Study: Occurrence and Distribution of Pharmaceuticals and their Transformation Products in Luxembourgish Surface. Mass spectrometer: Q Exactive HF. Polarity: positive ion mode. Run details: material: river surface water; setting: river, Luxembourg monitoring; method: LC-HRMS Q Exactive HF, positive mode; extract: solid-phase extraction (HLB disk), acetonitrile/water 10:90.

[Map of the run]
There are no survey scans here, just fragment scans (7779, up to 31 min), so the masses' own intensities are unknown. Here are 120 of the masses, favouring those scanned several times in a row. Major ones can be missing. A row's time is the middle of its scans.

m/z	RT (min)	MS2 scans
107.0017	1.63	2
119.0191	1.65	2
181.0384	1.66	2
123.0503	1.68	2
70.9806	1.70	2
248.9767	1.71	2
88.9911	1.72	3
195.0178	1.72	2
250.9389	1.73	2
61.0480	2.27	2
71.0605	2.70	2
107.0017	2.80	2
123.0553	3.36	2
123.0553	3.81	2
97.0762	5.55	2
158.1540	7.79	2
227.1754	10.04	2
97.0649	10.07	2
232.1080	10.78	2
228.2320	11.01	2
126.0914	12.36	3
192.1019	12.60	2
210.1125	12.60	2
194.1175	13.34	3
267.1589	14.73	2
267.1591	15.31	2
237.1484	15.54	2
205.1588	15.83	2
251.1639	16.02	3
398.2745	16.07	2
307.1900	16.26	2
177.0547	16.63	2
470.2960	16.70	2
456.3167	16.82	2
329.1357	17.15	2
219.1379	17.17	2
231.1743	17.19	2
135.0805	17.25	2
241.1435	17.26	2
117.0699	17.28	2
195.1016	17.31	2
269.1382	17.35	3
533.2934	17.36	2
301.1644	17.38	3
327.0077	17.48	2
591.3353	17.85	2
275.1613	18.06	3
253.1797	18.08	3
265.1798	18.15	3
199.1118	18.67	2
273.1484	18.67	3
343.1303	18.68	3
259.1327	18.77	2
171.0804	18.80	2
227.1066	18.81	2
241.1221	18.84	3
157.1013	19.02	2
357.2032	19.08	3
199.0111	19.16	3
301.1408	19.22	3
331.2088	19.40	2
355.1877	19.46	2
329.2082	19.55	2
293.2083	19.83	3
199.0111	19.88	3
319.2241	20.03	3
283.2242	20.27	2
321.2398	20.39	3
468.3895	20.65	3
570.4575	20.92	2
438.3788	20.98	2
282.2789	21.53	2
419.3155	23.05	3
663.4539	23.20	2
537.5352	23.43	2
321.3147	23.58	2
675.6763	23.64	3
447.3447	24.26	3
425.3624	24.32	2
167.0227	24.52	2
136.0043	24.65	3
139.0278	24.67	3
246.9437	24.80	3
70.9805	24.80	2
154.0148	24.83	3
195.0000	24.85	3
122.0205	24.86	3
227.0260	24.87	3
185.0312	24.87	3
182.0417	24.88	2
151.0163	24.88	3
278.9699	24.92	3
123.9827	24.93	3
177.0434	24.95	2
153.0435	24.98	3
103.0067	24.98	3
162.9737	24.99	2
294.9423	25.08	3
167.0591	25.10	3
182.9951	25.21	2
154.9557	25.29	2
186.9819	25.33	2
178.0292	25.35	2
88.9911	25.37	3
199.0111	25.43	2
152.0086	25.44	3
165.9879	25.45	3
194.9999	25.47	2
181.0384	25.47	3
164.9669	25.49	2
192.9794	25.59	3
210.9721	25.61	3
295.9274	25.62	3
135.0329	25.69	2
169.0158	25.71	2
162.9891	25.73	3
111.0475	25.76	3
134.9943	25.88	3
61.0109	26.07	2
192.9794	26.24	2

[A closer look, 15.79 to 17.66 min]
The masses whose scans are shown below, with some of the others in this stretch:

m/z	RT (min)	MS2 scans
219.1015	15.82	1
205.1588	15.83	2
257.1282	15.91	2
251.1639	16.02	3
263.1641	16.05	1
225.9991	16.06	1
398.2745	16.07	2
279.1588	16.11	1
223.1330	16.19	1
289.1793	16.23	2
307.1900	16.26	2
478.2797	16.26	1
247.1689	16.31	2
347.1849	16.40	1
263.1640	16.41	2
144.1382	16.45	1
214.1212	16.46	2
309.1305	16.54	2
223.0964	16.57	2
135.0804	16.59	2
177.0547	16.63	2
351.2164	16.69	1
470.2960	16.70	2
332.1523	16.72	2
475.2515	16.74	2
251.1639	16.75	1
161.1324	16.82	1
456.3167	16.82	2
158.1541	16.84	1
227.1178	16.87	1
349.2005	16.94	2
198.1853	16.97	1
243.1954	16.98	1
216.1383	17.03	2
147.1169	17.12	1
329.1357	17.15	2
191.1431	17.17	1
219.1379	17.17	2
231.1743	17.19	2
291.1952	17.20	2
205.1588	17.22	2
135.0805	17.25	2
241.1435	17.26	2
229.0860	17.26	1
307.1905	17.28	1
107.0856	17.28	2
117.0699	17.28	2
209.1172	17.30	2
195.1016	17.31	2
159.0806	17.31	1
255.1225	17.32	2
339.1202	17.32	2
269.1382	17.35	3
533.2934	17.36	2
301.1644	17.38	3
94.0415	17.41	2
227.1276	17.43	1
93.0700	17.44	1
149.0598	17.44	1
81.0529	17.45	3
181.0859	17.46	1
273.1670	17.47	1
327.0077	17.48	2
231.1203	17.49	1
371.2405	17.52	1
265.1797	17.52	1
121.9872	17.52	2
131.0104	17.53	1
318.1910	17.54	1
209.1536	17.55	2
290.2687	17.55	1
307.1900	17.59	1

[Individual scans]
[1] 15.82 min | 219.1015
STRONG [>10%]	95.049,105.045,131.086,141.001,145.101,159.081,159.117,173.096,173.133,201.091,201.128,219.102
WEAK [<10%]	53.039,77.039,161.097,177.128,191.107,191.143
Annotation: Losses from the precursor: H2O to 201.091, CH2O2 to 173.096, C2H4O2 to 159.081, C2H2O3 to 145.101. Fragment formulas: 201.091 C13H13O2+, 159.081 C11H11O+, 145.101 C11H13+, 95.049 C6H7O+. The ion is C13H15O3+.

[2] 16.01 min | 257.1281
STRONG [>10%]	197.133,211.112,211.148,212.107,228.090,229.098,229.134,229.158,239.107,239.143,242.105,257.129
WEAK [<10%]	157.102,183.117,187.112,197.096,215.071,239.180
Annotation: Assigned product ions: 229.134 C14H17N2O+, 229.098 C13H13N2O2+. The ion is C15H17N2O2+. (p = 1.00)

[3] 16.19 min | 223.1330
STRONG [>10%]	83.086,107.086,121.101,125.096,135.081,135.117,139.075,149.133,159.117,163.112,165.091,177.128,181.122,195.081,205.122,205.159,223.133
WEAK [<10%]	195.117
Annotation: Fragments: 181.122 C11H17O2+, 125.096 C8H13O+, 107.086 C8H11+. The ion is C13H19O3+. (p = 1.00)

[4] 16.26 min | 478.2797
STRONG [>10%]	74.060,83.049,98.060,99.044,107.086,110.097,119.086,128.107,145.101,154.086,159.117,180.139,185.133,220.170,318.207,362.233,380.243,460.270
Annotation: Likely formula C26H39NO7 ([M+H]+, ion C26H40NO7+). (p = 0.71)

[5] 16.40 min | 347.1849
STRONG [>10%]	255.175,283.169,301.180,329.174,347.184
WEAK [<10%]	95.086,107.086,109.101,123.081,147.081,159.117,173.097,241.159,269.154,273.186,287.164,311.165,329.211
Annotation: Fragments: 329.174 C20H25O4+, 301.180 C19H25O3+, 283.169 C19H23O2+. The ion is C20H27O5+. (p = 1.00)

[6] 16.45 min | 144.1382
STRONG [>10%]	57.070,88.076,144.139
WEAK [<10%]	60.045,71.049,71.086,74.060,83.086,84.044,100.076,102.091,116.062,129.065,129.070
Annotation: Peaks explained: 102.091 C5H12NO+, 88.076 C4H10NO+, 74.060 C3H8NO+, 57.070 C4H9+. Likely formula C8H17NO ([M+H]+, ion C8H18NO+). (p = 0.99). Class: Fatty Acyls.
Chance of each structure for C8H17NO [M+H]+:
Octanamide, CCCCCCCC(N)=O 49%
something else 51%

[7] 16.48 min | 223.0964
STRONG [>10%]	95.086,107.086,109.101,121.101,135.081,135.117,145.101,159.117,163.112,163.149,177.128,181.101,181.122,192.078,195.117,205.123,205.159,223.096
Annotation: The ion is C12H15O4+. This scan alone may not settle the call. (p = 0.95)

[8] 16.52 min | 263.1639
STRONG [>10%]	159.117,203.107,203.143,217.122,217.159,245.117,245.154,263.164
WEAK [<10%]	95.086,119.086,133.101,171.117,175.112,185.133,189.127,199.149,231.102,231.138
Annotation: Peaks explained: 245.154 C16H21O2+, 217.159 C15H21O+, 217.122 C14H17O2+, 203.143 C14H19O+, 203.107 C13H15O2+, 159.117 C12H15+. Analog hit: parthenolide | C=C1C(=O)OC2C1CCC(C)=CCCC1(C)OC21 | [M+H]+ | delta +14.0157 | +CH2. (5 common, 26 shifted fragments) Ion C16H23O3+, neutral C16H22O3. The scaffold is a hypothesis.

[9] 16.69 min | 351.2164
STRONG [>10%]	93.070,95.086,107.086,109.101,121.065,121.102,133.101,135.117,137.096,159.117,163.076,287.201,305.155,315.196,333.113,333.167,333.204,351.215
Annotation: Losses from the precursor: 2 H2O to 315.196, CH2O2 + H2O to 287.201. Assigned ions: 287.201 C19H27O2+, 163.076 C10H11O2+, 121.065 C8H9O+, 109.101 C8H13+, 107.086 C8H11+, 95.086 C7H11+. Likely formula C20H30O5 ([M+H]+, ion C20H31O5+). (p = 0.87)

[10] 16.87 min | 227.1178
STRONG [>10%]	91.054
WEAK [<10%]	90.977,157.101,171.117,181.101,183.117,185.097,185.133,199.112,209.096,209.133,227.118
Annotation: The ion is C14H15N2O+. (p = 0.99)

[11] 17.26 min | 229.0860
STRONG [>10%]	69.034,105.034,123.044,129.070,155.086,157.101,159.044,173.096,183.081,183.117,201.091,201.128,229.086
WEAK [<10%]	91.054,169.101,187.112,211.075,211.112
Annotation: Peaks explained: 159.044 C10H7O2+, 105.034 C7H5O+. The ion is C14H13O3+. (p = 0.99)

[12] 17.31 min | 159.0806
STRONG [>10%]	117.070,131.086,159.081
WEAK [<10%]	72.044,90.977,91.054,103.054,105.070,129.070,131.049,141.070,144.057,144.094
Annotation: Assigned product ions: 141.070 C11H9+, 131.086 C10H11+, 117.070 C9H9+. The ion is C11H11O+. (p = 0.99)

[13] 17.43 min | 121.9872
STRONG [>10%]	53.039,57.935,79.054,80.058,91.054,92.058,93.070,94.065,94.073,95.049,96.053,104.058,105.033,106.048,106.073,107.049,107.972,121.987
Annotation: Likely inorganic or metal-containing ion. This scan alone may not settle the call. (p = 0.78)

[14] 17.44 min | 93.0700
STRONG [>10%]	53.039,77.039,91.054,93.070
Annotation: Peaks explained: 77.039 C6H5+, 53.039 C4H5+. The ion is C7H9+.

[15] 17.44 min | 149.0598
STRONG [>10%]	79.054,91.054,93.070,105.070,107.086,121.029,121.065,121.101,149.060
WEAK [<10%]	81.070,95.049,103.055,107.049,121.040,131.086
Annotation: Assigned product ions: 121.065 C8H9O+, 121.029 C7H5O2+, 105.070 C8H9+, 93.070 C7H9+, 91.054 C7H7+, 79.054 C6H7+. The ion is C9H9O2+. (p = 1.00)

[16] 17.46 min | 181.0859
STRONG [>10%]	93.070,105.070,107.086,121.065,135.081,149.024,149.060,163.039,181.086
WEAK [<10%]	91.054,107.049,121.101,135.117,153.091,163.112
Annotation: Fragments: 149.060 C9H9O2+, 121.065 C8H9O+, 107.086 C8H11+. The ion is C10H13O3+. (p = 1.00)

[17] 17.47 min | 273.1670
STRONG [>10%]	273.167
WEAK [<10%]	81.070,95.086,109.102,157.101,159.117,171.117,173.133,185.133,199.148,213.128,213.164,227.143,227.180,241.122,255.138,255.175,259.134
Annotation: Low-mass fragments fit 173.133 C13H17+, 171.117 C13H15+, 159.117 C12H15+, 157.101 C12H13+, 95.086 C7H11+.

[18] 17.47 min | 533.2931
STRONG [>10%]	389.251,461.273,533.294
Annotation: Assigned product ions: 461.273 C21H42NaO9+, 389.251 C18H38NaO7+. Likely formula C24H46O11 ([M+Na]+, ion C24H46NaO11+). (p = 0.75)

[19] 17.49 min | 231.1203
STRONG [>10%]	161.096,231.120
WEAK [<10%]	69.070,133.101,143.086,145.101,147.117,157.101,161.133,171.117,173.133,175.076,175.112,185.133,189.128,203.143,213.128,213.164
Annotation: Low-mass fragments fit 171.117 C13H15+, 157.101 C12H13+, 147.117 C11H15+, 133.101 C10H13+, 69.070 C5H9+.

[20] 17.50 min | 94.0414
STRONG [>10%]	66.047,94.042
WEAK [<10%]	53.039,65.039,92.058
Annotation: Losses from the precursor: CO to 66.047. Low-mass fragments fit 65.039 C5H5+, 53.039 C4H5+.

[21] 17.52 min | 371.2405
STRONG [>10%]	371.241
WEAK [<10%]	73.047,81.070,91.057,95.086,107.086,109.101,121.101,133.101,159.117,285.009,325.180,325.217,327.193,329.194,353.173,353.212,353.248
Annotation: Losses from the precursor: C3H6 to 329.194. Assigned product ions: 329.194 C15H30NaO6+, 133.101 C10H13+, 107.086 C8H11+, 95.086 C7H11+. Best ion formula, uncertain: C18H36NaO6+.

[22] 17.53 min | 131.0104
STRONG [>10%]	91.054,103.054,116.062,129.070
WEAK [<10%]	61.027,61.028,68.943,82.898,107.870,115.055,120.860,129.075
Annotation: Likely inorganic or metal-containing ion. This scan alone may not settle the call. (p = 0.78)

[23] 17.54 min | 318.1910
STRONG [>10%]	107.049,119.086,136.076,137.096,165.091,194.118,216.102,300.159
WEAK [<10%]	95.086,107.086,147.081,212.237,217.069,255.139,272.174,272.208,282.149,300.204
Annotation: Best ion formula, uncertain: C15H28NO6+. This ion alone may not settle the call. (p = 0.70)

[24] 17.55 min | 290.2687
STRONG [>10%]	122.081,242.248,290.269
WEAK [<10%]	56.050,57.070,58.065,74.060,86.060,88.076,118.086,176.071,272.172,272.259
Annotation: Peaks explained: 242.248 C15H32NO+, 122.081 C4H12NO3+, 74.060 C3H8NO+. Likely formula C16H35NO3 ([M+H]+, ion C16H36NO3+). (p = 0.89). Class: Organonitrogen compounds.
Chance of each structure for C16H35NO3 [M+H]+:
N,N-bis(2-hydroxyethyl)dodecan-1-amine oxide, CCCCCCCCCCCC[N+]([O-])(CCO)CCO 49%
something else 51%

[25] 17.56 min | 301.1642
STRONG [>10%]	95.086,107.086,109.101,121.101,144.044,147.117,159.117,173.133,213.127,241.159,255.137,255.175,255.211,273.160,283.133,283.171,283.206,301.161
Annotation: Losses from the precursor: C6H12O6 to 121.101. Best ion formula, uncertain: C15H25O6+. This ion alone may not settle the call.

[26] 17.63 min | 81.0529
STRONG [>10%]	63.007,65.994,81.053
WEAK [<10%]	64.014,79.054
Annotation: Best ion formula, uncertain: C5H6N+. The selected precursor is its M+1 isotope peak.

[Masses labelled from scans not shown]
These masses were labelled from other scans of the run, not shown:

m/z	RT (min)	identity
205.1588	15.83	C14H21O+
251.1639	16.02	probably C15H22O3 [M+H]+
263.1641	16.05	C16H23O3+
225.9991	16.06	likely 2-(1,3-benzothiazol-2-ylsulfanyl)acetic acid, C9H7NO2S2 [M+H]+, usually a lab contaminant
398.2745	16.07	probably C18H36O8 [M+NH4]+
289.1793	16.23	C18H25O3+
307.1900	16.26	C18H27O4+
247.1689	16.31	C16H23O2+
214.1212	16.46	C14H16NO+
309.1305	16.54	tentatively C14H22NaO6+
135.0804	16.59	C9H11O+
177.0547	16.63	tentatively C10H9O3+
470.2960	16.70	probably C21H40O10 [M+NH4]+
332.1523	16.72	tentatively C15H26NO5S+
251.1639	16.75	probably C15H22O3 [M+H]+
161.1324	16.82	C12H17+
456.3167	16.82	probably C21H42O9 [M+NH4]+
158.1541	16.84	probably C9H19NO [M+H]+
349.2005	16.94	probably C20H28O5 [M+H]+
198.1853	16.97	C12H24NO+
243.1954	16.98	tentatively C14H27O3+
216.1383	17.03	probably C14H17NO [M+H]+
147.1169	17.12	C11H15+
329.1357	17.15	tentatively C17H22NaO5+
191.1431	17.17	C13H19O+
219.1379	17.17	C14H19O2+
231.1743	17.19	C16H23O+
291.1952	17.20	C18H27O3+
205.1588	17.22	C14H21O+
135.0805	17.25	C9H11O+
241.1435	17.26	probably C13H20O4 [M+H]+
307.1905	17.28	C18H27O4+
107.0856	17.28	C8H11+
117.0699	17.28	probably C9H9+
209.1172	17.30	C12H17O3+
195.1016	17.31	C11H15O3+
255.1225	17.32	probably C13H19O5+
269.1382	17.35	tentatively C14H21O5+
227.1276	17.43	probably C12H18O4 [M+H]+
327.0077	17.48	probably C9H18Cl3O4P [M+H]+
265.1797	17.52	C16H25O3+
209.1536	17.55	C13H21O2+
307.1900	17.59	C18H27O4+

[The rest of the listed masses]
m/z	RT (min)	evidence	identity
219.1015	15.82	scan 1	probably C13H15O3+
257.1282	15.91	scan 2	C15H17N2O2+
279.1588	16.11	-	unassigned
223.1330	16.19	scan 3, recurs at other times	C13H19O3+ (perhaps background, or a peak's tail)
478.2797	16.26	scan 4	probably C26H39NO7 [M+H]+
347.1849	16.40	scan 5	C20H27O5+
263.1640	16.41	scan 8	probably C16H22O3 [M+H]+
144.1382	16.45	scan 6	probably C8H17NO [M+H]+
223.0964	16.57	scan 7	probably C12H15O4+
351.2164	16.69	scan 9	probably C20H30O5 [M+H]+
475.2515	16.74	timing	probably [M+Na]+ of the molecule that gives 470.2960 (C21H40O10)
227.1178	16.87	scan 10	C14H15N2O+
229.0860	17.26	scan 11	C14H13O3+
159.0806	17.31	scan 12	C11H11O+
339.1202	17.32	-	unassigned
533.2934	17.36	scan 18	probably C24H46O11 [M+Na]+
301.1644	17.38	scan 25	tentatively C15H25O6+
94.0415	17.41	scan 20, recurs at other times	unassigned (perhaps background, or a peak's tail)
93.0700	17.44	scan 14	probably C7H9+
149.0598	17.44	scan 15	C9H9O2+
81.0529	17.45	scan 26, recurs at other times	perhaps an isotope peak of C5H6N+ (perhaps background, or a peak's tail)
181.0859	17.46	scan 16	C10H13O3+
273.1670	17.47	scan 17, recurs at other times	unassigned (perhaps background, or a peak's tail)
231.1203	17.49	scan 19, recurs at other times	unassigned (perhaps background, or a peak's tail)
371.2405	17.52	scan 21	tentatively C18H36NaO6+
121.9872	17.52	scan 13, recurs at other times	probably an inorganic or metal-containing ion (perhaps background, or a peak's tail)
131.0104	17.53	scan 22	probably an inorganic or metal-containing ion
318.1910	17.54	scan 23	tentatively C15H28NO6+
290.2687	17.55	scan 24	probably C16H35NO3 [M+H]+

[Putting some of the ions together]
- At 16.70 min, 2 masses probably come from one molecule, C21H40O10: 470.2960 [M+NH4]+ and 475.2515 [M+Na]+.